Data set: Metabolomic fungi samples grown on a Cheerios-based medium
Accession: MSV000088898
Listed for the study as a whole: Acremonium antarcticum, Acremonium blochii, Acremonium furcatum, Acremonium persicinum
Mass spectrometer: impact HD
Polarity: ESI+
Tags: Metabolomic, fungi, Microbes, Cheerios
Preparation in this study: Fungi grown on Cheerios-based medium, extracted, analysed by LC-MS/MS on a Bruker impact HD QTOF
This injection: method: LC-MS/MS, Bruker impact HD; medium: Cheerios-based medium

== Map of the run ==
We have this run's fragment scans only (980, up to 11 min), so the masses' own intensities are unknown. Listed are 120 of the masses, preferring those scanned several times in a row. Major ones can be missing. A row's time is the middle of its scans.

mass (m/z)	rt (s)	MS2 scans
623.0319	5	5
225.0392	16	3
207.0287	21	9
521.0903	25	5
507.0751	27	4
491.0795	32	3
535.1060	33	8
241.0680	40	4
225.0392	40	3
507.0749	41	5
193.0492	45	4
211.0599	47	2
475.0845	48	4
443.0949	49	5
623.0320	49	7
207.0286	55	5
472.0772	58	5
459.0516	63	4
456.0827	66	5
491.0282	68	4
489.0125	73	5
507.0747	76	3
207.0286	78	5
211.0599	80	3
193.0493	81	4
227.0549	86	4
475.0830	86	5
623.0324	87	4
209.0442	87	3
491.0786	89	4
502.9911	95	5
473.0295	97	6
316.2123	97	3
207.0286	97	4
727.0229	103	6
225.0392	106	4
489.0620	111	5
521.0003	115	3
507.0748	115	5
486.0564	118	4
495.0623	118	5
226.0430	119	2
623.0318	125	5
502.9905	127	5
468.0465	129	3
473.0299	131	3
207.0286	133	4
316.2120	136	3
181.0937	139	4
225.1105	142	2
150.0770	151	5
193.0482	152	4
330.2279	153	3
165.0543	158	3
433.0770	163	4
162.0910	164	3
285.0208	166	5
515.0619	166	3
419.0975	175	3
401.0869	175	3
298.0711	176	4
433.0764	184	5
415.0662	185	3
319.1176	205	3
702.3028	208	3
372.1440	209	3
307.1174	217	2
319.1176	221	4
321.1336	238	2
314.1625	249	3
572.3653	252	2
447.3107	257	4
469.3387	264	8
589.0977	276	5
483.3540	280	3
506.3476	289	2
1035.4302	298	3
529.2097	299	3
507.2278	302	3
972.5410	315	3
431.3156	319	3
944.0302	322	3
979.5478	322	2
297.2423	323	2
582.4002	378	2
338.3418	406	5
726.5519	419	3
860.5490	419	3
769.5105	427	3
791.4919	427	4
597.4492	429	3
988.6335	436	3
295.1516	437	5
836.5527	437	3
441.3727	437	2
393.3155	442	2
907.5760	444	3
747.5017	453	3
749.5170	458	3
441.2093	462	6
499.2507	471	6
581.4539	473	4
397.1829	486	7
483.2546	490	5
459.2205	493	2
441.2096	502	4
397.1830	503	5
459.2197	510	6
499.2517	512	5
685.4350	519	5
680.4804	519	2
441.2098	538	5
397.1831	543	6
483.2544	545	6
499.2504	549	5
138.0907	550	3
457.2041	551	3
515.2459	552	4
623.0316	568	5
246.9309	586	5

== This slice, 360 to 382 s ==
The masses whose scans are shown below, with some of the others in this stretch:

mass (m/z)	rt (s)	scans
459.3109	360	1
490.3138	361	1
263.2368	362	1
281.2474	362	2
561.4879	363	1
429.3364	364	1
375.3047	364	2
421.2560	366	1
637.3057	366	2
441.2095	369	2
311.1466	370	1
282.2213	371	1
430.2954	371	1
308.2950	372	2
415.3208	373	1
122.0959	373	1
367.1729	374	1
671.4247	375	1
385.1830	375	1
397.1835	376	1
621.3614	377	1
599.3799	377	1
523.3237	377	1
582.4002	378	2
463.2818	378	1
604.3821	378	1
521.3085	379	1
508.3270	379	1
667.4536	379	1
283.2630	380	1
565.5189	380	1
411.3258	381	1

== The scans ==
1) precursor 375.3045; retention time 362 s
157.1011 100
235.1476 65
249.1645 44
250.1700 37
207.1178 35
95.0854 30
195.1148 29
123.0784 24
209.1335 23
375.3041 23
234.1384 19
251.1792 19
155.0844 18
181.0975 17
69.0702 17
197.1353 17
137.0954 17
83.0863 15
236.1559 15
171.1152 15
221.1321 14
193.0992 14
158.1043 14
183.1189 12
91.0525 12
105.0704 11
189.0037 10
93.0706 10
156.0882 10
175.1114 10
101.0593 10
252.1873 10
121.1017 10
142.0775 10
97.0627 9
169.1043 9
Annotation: Fragments with one fitting formula: 157.1011 C12H13+, 137.0954 C9H13O+, 101.0593 C5H9O2+, 95.0854 C7H11+, 69.0702 C5H9+. No formula scored well. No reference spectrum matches.

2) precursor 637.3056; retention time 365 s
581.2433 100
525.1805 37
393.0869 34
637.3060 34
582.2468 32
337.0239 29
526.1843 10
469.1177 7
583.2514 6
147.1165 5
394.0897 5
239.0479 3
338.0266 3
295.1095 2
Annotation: Ion formula probably C33H51O8P2+.

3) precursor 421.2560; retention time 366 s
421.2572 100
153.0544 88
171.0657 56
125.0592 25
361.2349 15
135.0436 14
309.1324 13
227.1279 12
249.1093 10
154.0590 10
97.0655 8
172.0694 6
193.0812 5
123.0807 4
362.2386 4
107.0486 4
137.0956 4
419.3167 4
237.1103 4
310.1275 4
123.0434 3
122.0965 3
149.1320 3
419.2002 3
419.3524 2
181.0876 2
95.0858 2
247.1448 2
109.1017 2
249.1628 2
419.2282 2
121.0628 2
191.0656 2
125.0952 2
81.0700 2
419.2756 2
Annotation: Ion formula probably C22H38NaO6+.
Assigned peaks: 97.0655 = C6H9O+; 107.0486 = C7H7O+; 123.0807 = C8H11O+; 125.0592 = C7H9O2+; 135.0436 = C8H7O2+; 137.0956 = C9H13O+; 153.0544 = C8H9O3+; 171.0657 = C8H11O4+; 227.1279 = C12H19O4+ loss of C10H19NaO2; 249.1093 = C12H18NaO4+ loss of C10H20O2; 361.2349 = C20H34NaO4+ loss of C2H4O2; 421.2572 = C22H38NaO6+ precursor

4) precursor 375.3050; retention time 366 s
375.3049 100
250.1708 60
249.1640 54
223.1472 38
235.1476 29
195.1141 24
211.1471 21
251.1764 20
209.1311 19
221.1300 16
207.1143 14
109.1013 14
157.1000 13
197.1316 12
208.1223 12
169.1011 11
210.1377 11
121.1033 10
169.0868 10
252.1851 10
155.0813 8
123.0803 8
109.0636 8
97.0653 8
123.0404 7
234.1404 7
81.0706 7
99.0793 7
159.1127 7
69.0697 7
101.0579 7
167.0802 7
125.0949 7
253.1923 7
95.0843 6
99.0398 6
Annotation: Ion formula probably C28H39+. This ion alone may not settle the call.
Assigned peaks: 69.0697 = C5H9+; 81.0706 = C6H9+; 95.0843 = C7H11+; 109.1013 = C8H13+; 157.1000 = C12H13+; 169.1011 = C13H13+; 197.1316 = C15H17+ loss of C13H22; 209.1311 = C16H17+ loss of C12H22; 211.1471 = C16H19+ loss of C12H20; 223.1472 = C17H19+ loss of C11H20; 234.1404 = C18H18+•; 235.1476 = C18H19+ loss of C10H20; 249.1640 = C19H21+ loss of C9H18; 250.1708 = C19H22+•; 375.3049 = C28H39+ precursor

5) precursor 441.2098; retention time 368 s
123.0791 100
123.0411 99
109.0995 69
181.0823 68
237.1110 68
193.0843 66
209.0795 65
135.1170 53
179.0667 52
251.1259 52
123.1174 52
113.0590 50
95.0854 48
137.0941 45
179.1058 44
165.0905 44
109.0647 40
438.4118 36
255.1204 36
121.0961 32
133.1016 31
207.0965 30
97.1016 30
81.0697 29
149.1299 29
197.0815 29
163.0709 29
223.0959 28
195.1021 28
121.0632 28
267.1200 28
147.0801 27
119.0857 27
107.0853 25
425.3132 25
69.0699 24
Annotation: Ion C20H34NaO9+, likely [M+Na]+ of C20H34O9; structure open. A better scan would help confirm this.
Assigned peaks: 69.0699 = C5H9+; 81.0697 = C6H9+; 95.0854 = C7H11+; 97.1016 = C7H13+; 107.0853 = C8H11+; 109.0647 = C7H9O+; 113.0590 = C6H9O2+; 119.0857 = C9H11+; 123.0411 = C5H8NaO2+; 123.0791 = C8H11O+; 123.1174 = C9H15+; 133.1016 = C10H13+; 135.1170 = C10H15+; 137.0941 = C7H14NaO+; 147.0801 = C10H11O+; 165.0905 = C10H13O2+; 179.0667 = C8H12NaO3+; 179.1058 = C11H15O2+; 181.0823 = C8H14NaO3+; 209.0795 = C11H13O4+; 223.0959 = C12H15O4+; 237.1110 = C13H17O4+; 255.1204 = C11H20NaO5+ loss of C9H14O4; 267.1200 = C12H20NaO5+ loss of C8H14O4

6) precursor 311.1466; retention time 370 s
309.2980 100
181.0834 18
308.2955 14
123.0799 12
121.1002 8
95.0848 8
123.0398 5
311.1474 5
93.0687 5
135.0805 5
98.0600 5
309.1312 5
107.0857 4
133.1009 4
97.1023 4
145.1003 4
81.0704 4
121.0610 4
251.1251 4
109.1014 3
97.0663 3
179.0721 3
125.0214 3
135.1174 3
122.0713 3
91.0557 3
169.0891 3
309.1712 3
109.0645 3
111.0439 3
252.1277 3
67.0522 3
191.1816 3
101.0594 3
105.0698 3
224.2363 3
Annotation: Ion C14H24NaO6+, likely [M+Na]+ of C14H24O6; structure open. Much of the strong signal is not assigned to this ion.

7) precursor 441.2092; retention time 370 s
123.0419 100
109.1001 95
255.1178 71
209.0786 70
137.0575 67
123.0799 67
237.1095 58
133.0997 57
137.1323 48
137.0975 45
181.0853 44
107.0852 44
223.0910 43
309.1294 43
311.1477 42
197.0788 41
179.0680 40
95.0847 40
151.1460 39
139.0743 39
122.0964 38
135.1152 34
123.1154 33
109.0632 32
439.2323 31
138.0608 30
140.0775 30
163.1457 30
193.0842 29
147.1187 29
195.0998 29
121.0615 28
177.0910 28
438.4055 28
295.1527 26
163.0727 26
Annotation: Ion C20H34NaO9+, likely [M+Na]+ of C20H34O9; structure open. A better scan would help confirm this.
Assigned peaks: 95.0847 = C7H11+; 107.0852 = C8H11+; 109.1001 = C8H13+; 121.0615 = C6H10NaO+; 123.0419 = C5H8NaO2+; 123.0799 = C8H11O+; 137.0575 = C6H10NaO2+; 137.1323 = C10H17+; 139.0743 = C8H11O2+; 163.0727 = C8H12NaO2+; 177.0910 = C11H13O2+; 179.0680 = C8H12NaO3+; 181.0853 = C10H13O3+; 197.0788 = C8H14NaO4+; 209.0786 = C9H14NaO4+; 237.1095 = C11H18NaO4+; 295.1527 = C16H23O5+; 309.1294 = C14H22NaO6+ loss of C6H12O3; 311.1477 = C16H23O6+

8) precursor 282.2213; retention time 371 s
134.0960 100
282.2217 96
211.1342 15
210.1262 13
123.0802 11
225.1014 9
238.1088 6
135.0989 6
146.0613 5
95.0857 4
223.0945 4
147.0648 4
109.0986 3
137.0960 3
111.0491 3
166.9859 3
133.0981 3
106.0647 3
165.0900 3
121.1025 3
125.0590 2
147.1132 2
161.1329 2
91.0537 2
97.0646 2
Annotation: Ion C20H28N+, likely [M+H]+ of C20H27N; structure open. A better scan would help confirm this.
Assigned peaks: 95.0857 = C7H11+ loss of C13H17N; 134.0960 = C9H12N+ loss of C11H16; 210.1262 = C15H16N+ loss of C5H12; 211.1342 = C15H17N+•; 282.2217 = C20H28N+ precursor
Chance of each structure for C20H27N [M+H]+: DBDPA, CC(C)(C)c1ccc(Nc2ccc(C(C)(C)C)cc2)cc1: 11%; N-phenyl-4-(2,4,4-trimethylpentan-2-yl)aniline, CC(C)(C)CC(C)(C)c1ccc(Nc2ccccc2)cc1: 7%; something else: 82%

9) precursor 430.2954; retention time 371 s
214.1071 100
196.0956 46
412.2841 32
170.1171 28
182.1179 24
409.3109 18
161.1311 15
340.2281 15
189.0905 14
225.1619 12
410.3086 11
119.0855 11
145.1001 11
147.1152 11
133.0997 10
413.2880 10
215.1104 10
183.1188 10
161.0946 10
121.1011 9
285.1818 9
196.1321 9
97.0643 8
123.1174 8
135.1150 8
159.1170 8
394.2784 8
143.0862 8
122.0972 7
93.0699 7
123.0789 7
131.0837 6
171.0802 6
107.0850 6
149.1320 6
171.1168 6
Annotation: [M+H]+ of C26H39NO4; best candidate, uncertain: CCC(C)c1c(O)c(C(=O)C2C3C(C)CC(C)CC3C=CC2C2(C)OC2C)c(O)n1C.
Assigned peaks: 93.0699 = C7H9+; 97.0643 = C6H9O+; 107.0850 = C8H11+; 119.0855 = C9H11+; 121.1011 = C9H13+; 123.1174 = C9H15+; 145.1001 = C11H13+; 149.1320 = C11H17+; 159.1170 = C12H15+; 161.1311 = C12H17+; 170.1171 = C9H16NO2+; 171.0802 = C12H11O+; 171.1168 = C13H15+; 182.1179 = C10H16NO2+; 189.0905 = C12H13O2+; 196.0956 = C10H14NO3+; 196.1321 = C11H18NO2+; 214.1071 = C10H16NO4+; 412.2841 = C26H38NO3+ loss of H2O
Chance of each structure for C26H39NO4 [M+H]+: CCC(C)c1c(O)c(C(=O)C2C3C(C)CC(C)CC3C=CC2C2(C)OC2C)c(O)n1C: 61%; C=C(C(C)O)C1C=CC2CC(C)CC(C)C2C1C(O)=C1C(=O)C(C(C)CC)N(C)C1=O: 8%; CC(C)CC1C(=O)C(=C(O)C2C3C(C)CC(C)CC3C=CC2C2(C)OC2C)C(=O)N1C: 7%; something else: 24%

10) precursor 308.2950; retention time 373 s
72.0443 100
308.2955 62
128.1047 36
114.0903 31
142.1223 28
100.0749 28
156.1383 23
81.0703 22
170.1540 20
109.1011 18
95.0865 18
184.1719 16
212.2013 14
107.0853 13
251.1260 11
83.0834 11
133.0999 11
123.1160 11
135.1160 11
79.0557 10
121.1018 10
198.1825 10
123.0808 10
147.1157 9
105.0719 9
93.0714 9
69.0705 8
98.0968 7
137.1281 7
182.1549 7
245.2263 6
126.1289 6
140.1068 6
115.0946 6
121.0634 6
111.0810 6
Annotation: Tentatively the lipid FA 18:2 amide of dimethylamine (C20H37NO, [M+H]+).
Assigned peaks: 69.0705 = C5H9+; 72.0443 = C3H6NO+; 81.0703 = C6H9+; 98.0968 = C6H12N+; 100.0749 = C5H10NO+; 107.0853 = C8H11+; 109.1011 = C8H13+ loss of C12H25NO; 111.0810 = C7H11O+ loss of C13H27N; 114.0903 = C6H12NO+ loss of C14H26; 121.1018 = C9H13+ loss of C11H25NO; 123.0808 = C8H11O+ loss of C12H27N; 123.1160 = C9H15+ loss of C11H23NO; 133.0999 = C10H13+; 135.1160 = C10H15+ loss of C10H23NO; 140.1068 = C8H14NO+ loss of C12H24; 142.1223 = C8H16NO+ loss of C12H22; 147.1157 = C11H15+; 156.1383 = C9H18NO+ loss of C11H20; 170.1540 = C10H20NO+ loss of C10H18; 212.2013 = C13H26NO+ loss of C7H12; 245.2263 = C18H29+; 308.2955 = C20H38NO+ precursor

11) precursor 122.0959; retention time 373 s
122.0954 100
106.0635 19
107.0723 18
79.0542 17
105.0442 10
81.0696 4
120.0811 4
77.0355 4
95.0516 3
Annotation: Ion C8H12N+, likely [M+H]+ of C8H11N; structure open.

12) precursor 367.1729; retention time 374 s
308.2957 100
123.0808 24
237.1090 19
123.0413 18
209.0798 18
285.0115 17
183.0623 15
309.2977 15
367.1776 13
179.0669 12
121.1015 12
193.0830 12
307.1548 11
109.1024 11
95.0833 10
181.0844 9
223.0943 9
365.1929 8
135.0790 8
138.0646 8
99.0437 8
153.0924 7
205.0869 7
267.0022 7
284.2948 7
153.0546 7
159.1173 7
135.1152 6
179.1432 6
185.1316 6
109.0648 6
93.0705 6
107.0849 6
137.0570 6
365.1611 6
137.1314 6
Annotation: Ion formula probably C17H28NaO7+. A better scan would help confirm this.

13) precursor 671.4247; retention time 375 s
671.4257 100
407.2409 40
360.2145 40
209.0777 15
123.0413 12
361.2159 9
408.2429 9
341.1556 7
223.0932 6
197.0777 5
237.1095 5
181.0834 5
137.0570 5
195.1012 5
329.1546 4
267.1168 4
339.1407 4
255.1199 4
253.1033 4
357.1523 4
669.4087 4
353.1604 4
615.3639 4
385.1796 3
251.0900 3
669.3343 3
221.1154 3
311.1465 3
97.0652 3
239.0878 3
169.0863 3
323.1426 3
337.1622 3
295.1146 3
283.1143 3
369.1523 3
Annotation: Formula candidates: C36H60N2NaO8+ 0.10. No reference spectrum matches.

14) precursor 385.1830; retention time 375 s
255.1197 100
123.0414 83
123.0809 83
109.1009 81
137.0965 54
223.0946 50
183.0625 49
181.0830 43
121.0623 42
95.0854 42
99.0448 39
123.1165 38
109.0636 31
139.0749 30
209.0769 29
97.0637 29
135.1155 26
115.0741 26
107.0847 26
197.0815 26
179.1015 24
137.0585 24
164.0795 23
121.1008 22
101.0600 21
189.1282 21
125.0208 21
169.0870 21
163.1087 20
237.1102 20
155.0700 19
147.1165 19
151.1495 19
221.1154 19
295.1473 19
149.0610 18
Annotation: Ion formula probably C17H30NaO8+. This ion alone may not settle the call.
Assigned peaks: 95.0854 = C7H11+; 97.0637 = C6H9O+; 101.0600 = C5H9O2+; 107.0847 = C8H11+; 109.0636 = C7H9O+; 109.1009 = C8H13+; 115.0741 = C6H11O2+; 121.0623 = C6H10NaO+; 121.1008 = C9H13+; 123.0414 = C5H8NaO2+; 123.0809 = C8H11O+; 123.1165 = C9H15+; 125.0208 = C4H6NaO3+; 135.1155 = C10H15+; 137.0585 = C8H9O2+; 137.0965 = C9H13O+; 139.0749 = C8H11O2+; 147.1165 = C11H15+; 155.0700 = C8H11O3+; 163.1087 = C9H16NaO+; 181.0830 = C8H14NaO3+; 183.0625 = C7H12NaO4+; 209.0769 = C9H14NaO4+ loss of C8H16O4; 255.1197 = C11H20NaO5+ loss of C6H10O3

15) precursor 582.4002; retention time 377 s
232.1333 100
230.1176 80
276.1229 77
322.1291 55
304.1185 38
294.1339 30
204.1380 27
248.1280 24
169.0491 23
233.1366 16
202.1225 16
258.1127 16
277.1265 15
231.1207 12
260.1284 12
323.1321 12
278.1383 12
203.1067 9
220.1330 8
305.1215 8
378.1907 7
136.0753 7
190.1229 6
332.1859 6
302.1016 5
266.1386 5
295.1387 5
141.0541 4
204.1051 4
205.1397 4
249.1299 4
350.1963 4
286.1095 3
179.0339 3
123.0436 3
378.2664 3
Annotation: Fragments with one fitting formula: 169.0491 C8H9O4+, 136.0753 C8H10NO+. No formula scored well. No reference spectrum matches.

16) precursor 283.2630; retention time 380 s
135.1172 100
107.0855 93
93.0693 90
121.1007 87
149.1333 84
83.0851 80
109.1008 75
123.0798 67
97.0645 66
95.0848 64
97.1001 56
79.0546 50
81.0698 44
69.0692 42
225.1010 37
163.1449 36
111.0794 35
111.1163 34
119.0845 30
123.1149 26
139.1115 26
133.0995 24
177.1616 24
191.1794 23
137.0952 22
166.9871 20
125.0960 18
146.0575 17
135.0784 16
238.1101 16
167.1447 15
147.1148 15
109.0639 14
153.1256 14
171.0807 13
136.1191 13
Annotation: Ion C18H35O2+, likely [M+H]+ of C18H34O2; structure open.
Assigned peaks: 69.0692 = C5H9+; 79.0546 = C6H7+; 81.0698 = C6H9+; 83.0851 = C6H11+; 93.0693 = C7H9+; 95.0848 = C7H11+ loss of C11H24O2; 97.0645 = C6H9O+ loss of C12H26O; 97.1001 = C7H13+ loss of C11H22O2; 107.0855 = C8H11+; 109.0639 = C7H9O+; 109.1008 = C8H13+ loss of C10H22O2; 111.0794 = C7H11O+ loss of C11H24O; 111.1163 = C8H15+ loss of C10H20O2; 119.0845 = C9H11+; 121.1007 = C9H13+; 123.0798 = C8H11O+; 125.0960 = C8H13O+ loss of C10H22O; 135.1172 = C10H15+; 137.0952 = C9H13O+; 139.1115 = C9H15O+ loss of C9H20O

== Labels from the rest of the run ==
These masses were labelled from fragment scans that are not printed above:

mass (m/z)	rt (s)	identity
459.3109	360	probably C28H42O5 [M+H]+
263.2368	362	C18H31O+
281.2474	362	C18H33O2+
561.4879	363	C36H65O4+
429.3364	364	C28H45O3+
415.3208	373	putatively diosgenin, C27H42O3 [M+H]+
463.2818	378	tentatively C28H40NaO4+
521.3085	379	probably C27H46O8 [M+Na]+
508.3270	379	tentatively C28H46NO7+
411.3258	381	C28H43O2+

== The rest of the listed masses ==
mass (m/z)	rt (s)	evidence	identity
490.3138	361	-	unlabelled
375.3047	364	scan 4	tentatively C28H39+
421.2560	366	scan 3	tentatively C22H38NaO6+
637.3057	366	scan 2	tentatively C33H51O8P2+
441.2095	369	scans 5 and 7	probably C20H34O9 [M+Na]+
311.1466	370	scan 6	probably C14H24O6 [M+Na]+ (the spectrum may be mixed)
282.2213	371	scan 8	probably C20H27N [M+H]+
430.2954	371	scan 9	tentatively CCC(C)c1c(O)c(C(=O)C2C3C(C)CC(C)CC3C=CC2C2(C)OC2C)c(O)n1C, C26H39NO4 [M+H]+
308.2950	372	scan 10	tentatively FA 18:2 amide of dimethylamine, C20H37NO [M+H]+
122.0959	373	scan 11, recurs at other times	probably C8H11N [M+H]+ (perhaps background, or a peak's tail)
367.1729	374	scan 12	tentatively C17H28NaO7+
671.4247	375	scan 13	unlabelled
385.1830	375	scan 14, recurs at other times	tentatively C17H30NaO8+ (perhaps background, or a peak's tail)
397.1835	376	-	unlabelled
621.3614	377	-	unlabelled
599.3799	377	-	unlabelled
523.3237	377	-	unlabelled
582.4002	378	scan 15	unlabelled
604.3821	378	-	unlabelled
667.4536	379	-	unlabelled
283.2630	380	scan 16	probably C18H34O2 [M+H]+
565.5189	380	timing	probably [2M+H]+ of the molecule that gives 283.2630 (C18H34O2)

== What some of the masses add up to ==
- At 380 s, 2 masses probably come from one molecule, C18H34O2: 283.2630 [M+H]+ and 565.5189 [2M+H]+.